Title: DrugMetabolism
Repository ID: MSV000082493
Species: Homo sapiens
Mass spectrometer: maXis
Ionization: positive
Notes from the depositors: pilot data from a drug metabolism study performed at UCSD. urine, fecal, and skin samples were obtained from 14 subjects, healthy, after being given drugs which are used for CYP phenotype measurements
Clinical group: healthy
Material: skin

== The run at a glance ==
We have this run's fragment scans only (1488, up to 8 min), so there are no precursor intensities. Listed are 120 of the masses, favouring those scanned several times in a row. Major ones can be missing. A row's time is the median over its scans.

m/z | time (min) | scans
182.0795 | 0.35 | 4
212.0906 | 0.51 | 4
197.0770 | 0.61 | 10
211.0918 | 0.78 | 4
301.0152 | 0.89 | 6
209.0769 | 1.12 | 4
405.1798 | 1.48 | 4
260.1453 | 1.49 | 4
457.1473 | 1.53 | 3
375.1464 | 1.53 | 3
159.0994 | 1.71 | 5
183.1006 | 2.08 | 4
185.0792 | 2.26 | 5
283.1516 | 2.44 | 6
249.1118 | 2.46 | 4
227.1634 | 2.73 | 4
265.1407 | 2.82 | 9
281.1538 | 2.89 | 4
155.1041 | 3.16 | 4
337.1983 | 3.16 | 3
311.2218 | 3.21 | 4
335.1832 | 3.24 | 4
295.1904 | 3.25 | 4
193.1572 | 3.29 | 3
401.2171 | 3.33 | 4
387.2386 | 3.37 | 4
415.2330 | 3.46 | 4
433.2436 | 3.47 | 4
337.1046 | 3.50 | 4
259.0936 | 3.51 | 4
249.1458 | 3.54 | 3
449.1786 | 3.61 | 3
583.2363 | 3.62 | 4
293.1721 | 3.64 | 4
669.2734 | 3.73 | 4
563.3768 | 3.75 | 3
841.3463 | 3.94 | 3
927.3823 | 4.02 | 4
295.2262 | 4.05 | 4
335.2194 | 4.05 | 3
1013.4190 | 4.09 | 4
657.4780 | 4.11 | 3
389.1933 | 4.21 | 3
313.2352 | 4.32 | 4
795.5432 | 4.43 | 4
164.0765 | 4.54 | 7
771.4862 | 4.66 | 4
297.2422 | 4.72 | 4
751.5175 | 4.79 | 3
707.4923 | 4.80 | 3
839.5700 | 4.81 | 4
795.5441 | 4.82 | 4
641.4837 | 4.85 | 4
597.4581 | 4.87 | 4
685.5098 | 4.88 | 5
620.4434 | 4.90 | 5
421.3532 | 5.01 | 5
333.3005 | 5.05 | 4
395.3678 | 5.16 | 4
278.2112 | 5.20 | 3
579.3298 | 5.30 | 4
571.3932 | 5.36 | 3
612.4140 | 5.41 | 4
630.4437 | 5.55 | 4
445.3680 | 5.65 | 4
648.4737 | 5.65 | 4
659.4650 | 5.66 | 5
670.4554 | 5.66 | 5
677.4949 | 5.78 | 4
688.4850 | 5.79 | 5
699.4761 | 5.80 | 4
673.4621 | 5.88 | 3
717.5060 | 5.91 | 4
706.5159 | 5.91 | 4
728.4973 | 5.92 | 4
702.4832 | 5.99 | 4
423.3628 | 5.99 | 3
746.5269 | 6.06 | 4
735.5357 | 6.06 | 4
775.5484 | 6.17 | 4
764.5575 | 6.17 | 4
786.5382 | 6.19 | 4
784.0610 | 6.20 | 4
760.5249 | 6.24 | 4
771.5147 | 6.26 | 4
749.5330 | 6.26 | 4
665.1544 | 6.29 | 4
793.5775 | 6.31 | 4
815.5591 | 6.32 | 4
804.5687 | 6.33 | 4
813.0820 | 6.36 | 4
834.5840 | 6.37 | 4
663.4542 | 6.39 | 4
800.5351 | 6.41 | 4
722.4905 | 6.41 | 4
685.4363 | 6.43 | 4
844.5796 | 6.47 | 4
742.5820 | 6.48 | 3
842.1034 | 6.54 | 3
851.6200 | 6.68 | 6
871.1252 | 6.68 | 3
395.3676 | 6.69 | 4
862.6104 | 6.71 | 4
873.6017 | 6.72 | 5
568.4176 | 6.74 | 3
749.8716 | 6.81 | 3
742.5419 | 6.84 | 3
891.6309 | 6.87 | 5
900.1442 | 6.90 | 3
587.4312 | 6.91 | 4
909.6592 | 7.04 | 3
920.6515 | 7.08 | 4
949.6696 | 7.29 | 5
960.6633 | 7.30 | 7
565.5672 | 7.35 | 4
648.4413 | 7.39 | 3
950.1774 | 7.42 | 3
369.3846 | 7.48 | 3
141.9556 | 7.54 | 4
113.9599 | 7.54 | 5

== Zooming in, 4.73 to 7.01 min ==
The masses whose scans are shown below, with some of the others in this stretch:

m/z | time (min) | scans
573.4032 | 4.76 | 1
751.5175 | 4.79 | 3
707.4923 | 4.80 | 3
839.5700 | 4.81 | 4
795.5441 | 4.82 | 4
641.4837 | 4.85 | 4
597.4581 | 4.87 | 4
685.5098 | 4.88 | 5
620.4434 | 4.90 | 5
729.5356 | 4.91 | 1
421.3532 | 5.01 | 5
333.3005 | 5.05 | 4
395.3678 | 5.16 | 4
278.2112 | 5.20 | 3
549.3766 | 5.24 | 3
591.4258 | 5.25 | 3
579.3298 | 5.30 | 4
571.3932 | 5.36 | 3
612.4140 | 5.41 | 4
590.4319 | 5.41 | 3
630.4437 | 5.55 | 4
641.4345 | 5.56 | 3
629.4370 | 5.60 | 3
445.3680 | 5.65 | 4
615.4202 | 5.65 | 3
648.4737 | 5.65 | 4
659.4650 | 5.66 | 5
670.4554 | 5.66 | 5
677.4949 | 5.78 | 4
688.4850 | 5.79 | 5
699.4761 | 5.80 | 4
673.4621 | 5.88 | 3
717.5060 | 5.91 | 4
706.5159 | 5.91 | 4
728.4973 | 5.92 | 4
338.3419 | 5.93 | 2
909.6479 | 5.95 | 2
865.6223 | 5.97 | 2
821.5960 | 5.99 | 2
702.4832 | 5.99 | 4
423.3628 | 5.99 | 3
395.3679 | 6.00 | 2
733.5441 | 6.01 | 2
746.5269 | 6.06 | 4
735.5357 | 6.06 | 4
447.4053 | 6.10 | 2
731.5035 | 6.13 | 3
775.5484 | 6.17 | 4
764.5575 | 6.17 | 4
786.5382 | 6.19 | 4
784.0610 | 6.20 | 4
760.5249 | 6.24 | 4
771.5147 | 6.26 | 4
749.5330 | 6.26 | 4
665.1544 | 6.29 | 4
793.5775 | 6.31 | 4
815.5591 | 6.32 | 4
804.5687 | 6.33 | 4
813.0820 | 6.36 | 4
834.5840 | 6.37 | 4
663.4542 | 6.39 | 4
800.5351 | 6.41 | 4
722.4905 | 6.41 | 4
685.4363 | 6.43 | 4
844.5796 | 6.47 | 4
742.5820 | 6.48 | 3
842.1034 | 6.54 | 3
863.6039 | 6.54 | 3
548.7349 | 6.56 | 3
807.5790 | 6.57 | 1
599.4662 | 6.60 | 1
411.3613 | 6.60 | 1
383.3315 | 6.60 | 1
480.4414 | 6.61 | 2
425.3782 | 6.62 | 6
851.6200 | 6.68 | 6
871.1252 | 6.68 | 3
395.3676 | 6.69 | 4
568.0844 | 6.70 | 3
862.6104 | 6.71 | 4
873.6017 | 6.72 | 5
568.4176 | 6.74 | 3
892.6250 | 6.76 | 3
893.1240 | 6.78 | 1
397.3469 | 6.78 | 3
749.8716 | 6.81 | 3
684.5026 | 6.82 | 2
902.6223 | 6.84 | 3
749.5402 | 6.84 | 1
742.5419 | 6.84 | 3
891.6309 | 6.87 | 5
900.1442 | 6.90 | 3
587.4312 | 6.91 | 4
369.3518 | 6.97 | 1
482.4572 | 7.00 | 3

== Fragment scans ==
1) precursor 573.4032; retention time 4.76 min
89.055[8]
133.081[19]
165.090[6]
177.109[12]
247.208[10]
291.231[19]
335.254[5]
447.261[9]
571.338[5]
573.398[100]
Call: C31H57O9+; most likely C31H56O9 as [M+H]+. No structure assigned.

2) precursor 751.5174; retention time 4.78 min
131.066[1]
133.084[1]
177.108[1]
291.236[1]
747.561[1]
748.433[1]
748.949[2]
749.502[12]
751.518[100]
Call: Ion formula C37H76NaO13+; adduct and structure open. This ion alone may not settle the call.

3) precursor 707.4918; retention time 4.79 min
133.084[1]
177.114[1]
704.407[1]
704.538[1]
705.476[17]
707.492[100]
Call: Ion formula C35H72NaO12+; adduct and structure open. This ion alone may not settle the call.

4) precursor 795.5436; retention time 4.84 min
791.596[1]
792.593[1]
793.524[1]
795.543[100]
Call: Tentative composition C39H80NaO14+. This ion alone may not settle the call.

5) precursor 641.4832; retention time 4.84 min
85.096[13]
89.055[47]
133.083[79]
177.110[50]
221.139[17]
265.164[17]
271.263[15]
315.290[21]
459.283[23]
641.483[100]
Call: Tentative composition C33H69O11+. This scan alone may not settle the call.

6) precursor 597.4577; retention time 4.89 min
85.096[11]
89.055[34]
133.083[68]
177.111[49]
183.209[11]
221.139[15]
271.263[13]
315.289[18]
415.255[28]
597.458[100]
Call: C31H65O10+; most likely C31H64O10 as [M+H]+. No structure assigned. Likely class: Organooxygen compounds.
Ranked candidates for C31H64O10 [M+H]+: CCCCCCCCCCCCCOCCOCCOCCOCCOCCOCCOCCOCCOCCO (0.35); CCCCCCCCCCC(C)COCCOCCOCCOCCOCCOCCOCCOCCOCCO (0.04); CC(C)CCCCCCCCCCOCCOCCOCCOCCOCCOCCOCCOCCOCCO (0.04); CCCCCCCC(CCCCC)OCCOCCOCCOCCOCCOCCOCCOCCOCCO (0.03); something else (0.54)
Peaks: m/z 177.111 C8H17O4+; m/z 183.209 C13H27+; m/z 221.139 C10H21O5+; m/z 271.263 C17H35O2+; m/z 315.289 C19H39O3+; m/z 415.255 C18H39O10+; m/z 597.458 precursor

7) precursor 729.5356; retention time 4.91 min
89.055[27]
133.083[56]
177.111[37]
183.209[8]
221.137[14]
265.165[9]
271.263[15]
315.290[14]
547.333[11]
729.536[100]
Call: Ion formula C37H77O13+; adduct and structure open. Likely class: Organooxygen compounds.
Peaks: m/z 177.111 C8H17O4+; m/z 183.209 C13H27+; m/z 221.137 C10H21O5+; m/z 265.165 C12H25O6+; m/z 271.263 C17H35O2+; m/z 315.290 C19H39O3+; m/z 547.333 C24H51O13+; m/z 729.536 precursor

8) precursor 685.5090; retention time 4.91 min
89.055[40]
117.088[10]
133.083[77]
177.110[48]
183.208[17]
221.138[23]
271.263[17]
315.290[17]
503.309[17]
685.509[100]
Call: Ion formula C35H73O12+; adduct and structure open. Likely class: Organooxygen compounds.
Peaks: m/z 177.110 C8H17O4+; m/z 183.208 C13H27+; m/z 221.138 C10H21O5+; m/z 271.263 C17H35O2+; m/z 315.290 C19H39O3+; m/z 503.309 C22H47O12+; m/z 685.509 precursor

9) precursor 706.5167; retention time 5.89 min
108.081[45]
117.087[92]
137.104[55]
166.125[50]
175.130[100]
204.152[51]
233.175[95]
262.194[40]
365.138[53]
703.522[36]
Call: Tentative composition C41H73NO6P+. This ion alone may not settle the call. Some main peaks are unassigned, so the spectrum may be mixed.

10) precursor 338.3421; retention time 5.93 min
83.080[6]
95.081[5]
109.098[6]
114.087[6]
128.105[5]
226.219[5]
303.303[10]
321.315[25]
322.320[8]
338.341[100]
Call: Ion formula C22H44NO+; adduct and structure open. This scan alone may not settle the call.

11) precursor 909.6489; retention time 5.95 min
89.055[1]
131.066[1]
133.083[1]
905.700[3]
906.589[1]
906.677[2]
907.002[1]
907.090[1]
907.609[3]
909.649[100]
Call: Tentative composition C46H94NaO15+. This ion alone may not settle the call.

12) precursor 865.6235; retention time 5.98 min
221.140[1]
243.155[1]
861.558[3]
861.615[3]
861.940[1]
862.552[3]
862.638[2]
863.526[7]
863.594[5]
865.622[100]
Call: Tentative composition C44H90NaO14+. This ion alone may not settle the call.

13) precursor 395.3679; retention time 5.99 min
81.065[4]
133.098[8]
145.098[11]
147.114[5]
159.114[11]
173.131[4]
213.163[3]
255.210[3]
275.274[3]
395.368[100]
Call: Tentative composition C29H47+. This scan alone may not settle the call.

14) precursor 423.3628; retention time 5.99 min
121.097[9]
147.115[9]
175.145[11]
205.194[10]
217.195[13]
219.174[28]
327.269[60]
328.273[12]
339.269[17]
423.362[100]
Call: C30H47O+; most likely C30H46O as [M+H]+. No structure assigned.
Peaks: m/z 147.115 C11H15+; m/z 205.194 C15H25+; m/z 217.195 C16H25+; m/z 219.174 C15H23O+; m/z 327.269 C23H35O+; m/z 339.269 C24H35O+; m/z 423.362 precursor

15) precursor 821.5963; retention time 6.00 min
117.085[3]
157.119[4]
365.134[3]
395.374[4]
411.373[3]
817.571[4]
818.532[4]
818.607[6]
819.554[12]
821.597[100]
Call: Tentative composition C42H86NaO13+. This ion alone may not settle the call.

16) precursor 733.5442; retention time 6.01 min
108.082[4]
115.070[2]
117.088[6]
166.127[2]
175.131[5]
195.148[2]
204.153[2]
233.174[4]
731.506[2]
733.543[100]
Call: Tentative composition C38H78NaO11+. This ion alone may not settle the call.

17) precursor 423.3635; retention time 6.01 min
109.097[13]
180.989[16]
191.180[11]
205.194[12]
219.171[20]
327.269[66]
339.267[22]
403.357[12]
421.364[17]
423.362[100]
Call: C30H47O+; most likely C30H46O as [M+H]+. No structure assigned.
Peaks: m/z 191.180 C14H23+; m/z 205.194 C15H25+; m/z 219.171 C15H23O+; m/z 327.269 C23H35O+; m/z 339.267 C24H35O+; m/z 423.362 precursor

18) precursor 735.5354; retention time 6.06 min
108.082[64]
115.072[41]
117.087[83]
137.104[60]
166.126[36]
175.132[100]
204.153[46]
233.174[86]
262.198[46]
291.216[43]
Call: Small ions: 108.082 C7H10N+. Formula: undetermined. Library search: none.

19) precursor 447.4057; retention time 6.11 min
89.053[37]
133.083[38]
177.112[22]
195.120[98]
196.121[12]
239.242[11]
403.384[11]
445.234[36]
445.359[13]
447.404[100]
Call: C26H55O5+; most likely C26H54O5 as [M+H]+. No structure assigned.

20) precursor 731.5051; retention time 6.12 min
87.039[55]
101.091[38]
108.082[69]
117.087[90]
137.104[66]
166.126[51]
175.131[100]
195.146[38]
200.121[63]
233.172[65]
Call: Tentative composition C41H73NaO7P+. This ion alone may not settle the call.

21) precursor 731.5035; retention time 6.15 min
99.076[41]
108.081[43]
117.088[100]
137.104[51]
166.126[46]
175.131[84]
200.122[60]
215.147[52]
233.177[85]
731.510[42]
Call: Tentative composition C41H73NaO7P+. This ion alone may not settle the call. Some main peaks are unassigned, so the spectrum may be mixed.

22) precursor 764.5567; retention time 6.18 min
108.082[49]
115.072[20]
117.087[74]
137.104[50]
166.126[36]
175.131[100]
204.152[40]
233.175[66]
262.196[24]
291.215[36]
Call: Tentative composition C42H79NNaO9+. This ion alone may not settle the call.

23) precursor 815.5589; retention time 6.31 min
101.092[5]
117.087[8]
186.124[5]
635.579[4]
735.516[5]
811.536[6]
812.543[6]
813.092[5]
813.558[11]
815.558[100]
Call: Tentative composition C46H81NaO8P+. This ion alone may not settle the call.

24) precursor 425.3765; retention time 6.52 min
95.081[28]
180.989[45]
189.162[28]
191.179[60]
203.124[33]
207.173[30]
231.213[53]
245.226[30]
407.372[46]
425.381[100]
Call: Ion formula C30H49O+; adduct and structure open. Some main peaks are unassigned, so the spectrum may be mixed.

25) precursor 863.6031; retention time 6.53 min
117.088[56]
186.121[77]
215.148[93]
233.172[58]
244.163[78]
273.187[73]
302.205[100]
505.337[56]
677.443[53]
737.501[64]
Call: Formula: undetermined. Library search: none.

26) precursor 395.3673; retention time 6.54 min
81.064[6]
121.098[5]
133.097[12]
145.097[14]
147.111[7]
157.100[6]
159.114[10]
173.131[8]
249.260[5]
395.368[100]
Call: Tentative composition C29H47+. This scan alone may not settle the call.

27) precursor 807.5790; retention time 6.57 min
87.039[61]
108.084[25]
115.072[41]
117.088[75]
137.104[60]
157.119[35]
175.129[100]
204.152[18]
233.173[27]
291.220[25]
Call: Tentative composition C46H81NO8P+. What was isolated is the M+1 isotope of that ion.

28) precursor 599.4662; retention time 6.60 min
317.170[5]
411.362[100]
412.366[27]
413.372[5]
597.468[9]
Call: C38H63O5+; most likely C38H62O5 as [M+H]+. No structure assigned.
Ranked candidates for C38H62O5 [M+H]+: CCC(CCC(C)C1CCC2C3C(=O)C=C4CC(OC(=O)CCCCCCCC(=O)O)CCC4(C)C3CCC12C)C(C)C (in silico) (0.15); something else (0.85)
Peaks: m/z 411.362 C29H47O+; m/z 413.372 C29H49O+

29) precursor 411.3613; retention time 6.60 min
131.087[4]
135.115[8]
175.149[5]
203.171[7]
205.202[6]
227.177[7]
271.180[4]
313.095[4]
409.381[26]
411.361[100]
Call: Tentative composition C29H47O+. This scan alone may not settle the call.

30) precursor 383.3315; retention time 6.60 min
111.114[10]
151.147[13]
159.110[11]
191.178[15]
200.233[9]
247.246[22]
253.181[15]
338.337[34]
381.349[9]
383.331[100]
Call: Tentative composition C27H43O+. This scan alone may not settle the call.

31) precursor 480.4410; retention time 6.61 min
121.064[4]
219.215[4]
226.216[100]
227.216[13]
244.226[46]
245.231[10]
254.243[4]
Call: Tentative composition C30H58NO3+. This scan alone may not settle the call.
Peaks: m/z 121.064 C8H9O+; m/z 226.216 C14H28NO+; m/z 244.226 C14H30NO2+

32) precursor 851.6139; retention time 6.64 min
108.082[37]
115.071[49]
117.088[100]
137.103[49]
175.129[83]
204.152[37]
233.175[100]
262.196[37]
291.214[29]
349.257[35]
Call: Small ions: 108.082 C7H10N+. Formula: undetermined. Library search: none.

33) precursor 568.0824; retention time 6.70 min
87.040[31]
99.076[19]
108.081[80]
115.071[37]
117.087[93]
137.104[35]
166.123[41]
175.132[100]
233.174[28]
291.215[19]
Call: Small ions: 108.081 C7H10N+. Formula: undetermined. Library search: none.

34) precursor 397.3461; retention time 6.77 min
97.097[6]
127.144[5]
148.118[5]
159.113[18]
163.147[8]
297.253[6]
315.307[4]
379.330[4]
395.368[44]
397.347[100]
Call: Tentative composition C28H45O+.

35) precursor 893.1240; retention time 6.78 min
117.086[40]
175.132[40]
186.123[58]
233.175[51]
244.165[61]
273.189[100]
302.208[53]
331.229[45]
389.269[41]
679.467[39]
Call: Formula: undetermined. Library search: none.

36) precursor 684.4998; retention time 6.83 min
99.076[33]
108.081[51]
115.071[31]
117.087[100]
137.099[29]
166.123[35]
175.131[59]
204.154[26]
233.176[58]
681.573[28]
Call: Small ions: 166.123 C10H16NO+, 108.081 C7H10N+. Formula: undetermined. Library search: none.

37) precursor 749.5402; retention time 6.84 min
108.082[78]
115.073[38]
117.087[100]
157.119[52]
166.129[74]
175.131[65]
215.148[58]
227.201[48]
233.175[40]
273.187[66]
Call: Small ions: 108.082 C7H10N+. Formula: undetermined. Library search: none.

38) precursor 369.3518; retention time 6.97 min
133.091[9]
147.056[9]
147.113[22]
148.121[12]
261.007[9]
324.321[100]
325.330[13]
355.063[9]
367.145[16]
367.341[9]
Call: Tentative composition C27H45+. This scan alone may not settle the call.

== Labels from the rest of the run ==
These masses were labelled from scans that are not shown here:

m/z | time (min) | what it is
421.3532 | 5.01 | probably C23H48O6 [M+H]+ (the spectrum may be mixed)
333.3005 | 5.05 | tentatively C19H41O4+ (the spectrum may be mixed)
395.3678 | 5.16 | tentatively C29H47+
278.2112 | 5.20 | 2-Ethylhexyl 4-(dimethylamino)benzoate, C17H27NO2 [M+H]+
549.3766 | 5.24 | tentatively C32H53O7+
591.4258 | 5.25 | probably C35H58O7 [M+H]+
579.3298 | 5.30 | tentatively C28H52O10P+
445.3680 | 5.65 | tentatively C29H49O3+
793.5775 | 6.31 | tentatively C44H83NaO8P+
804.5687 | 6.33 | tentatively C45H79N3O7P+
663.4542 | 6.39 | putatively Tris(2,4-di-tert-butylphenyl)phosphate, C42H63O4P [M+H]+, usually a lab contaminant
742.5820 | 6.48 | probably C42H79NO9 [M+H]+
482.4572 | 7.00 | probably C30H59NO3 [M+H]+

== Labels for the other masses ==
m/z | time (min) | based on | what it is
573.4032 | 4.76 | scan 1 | probably C31H56O9 [M+H]+
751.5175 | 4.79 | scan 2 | probably C37H76NaO13+
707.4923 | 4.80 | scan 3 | probably C35H72NaO12+
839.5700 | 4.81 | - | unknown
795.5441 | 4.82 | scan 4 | tentatively C39H80NaO14+
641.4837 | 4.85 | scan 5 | tentatively C33H69O11+
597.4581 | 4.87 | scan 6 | probably C31H64O10 [M+H]+
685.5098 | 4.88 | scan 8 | C35H73O12+
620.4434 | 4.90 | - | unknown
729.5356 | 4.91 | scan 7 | C37H77O13+
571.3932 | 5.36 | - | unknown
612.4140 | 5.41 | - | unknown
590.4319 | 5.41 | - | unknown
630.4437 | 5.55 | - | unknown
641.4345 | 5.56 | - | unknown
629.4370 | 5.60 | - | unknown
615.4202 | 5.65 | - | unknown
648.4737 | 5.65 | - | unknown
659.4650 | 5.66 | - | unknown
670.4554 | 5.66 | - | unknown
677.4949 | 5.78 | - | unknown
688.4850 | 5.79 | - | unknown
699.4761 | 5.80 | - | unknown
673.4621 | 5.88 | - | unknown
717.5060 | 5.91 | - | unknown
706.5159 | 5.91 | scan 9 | tentatively C41H73NO6P+ (the spectrum may be mixed)
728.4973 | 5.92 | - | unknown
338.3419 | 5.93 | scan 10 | probably C22H44NO+
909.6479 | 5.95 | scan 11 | tentatively C46H94NaO15+
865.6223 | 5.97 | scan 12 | tentatively C44H90NaO14+
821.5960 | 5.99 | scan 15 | tentatively C42H86NaO13+
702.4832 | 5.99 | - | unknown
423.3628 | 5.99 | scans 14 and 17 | probably C30H46O [M+H]+
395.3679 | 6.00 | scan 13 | tentatively C29H47+
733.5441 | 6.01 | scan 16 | tentatively C38H78NaO11+
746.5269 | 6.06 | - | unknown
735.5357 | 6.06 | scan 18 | unknown
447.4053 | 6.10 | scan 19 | probably C26H54O5 [M+H]+
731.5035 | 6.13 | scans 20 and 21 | tentatively C41H73NaO7P+
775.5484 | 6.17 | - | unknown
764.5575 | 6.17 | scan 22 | tentatively C42H79NNaO9+
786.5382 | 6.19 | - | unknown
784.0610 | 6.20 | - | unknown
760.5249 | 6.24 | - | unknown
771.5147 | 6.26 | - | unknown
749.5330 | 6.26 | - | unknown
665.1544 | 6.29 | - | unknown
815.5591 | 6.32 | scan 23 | tentatively C46H81NaO8P+
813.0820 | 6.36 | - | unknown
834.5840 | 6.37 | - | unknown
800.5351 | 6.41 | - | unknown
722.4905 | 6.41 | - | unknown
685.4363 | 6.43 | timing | probably [M+Na]+ of the molecule that gives 663.4542 (putatively Tris(2,4-di-tert-butylphenyl)phosphate), usually a lab contaminant
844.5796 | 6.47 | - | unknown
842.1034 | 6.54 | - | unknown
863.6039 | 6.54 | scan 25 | unknown
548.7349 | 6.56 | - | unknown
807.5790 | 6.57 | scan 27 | perhaps an isotope peak of C46H81NO8P+
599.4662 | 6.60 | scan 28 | probably C38H62O5 [M+H]+
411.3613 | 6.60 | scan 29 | tentatively C29H47O+
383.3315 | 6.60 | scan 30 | tentatively C27H43O+
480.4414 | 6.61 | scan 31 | tentatively C30H58NO3+
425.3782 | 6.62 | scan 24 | probably C30H49O+ (the spectrum may be mixed)
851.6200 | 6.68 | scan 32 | unknown
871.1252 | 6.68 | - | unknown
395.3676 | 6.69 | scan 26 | tentatively C29H47+
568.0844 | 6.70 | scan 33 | unknown
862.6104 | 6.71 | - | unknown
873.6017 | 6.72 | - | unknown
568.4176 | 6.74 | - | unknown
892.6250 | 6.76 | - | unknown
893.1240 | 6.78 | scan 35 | unknown
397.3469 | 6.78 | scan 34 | tentatively C28H45O+
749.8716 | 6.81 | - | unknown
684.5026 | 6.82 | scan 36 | unknown
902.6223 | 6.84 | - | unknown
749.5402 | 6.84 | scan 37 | unknown
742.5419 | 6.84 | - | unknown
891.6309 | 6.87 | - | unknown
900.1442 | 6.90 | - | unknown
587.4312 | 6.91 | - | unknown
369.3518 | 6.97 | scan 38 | tentatively C27H45+

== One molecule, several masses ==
- At 6.39 min, 2 masses probably come from one molecule, putatively Tris(2,4-di-tert-butylphenyl)phosphate (C42H63O4P), usually a lab contaminant: 663.4542 [M+H]+ and 685.4363 [M+Na]+.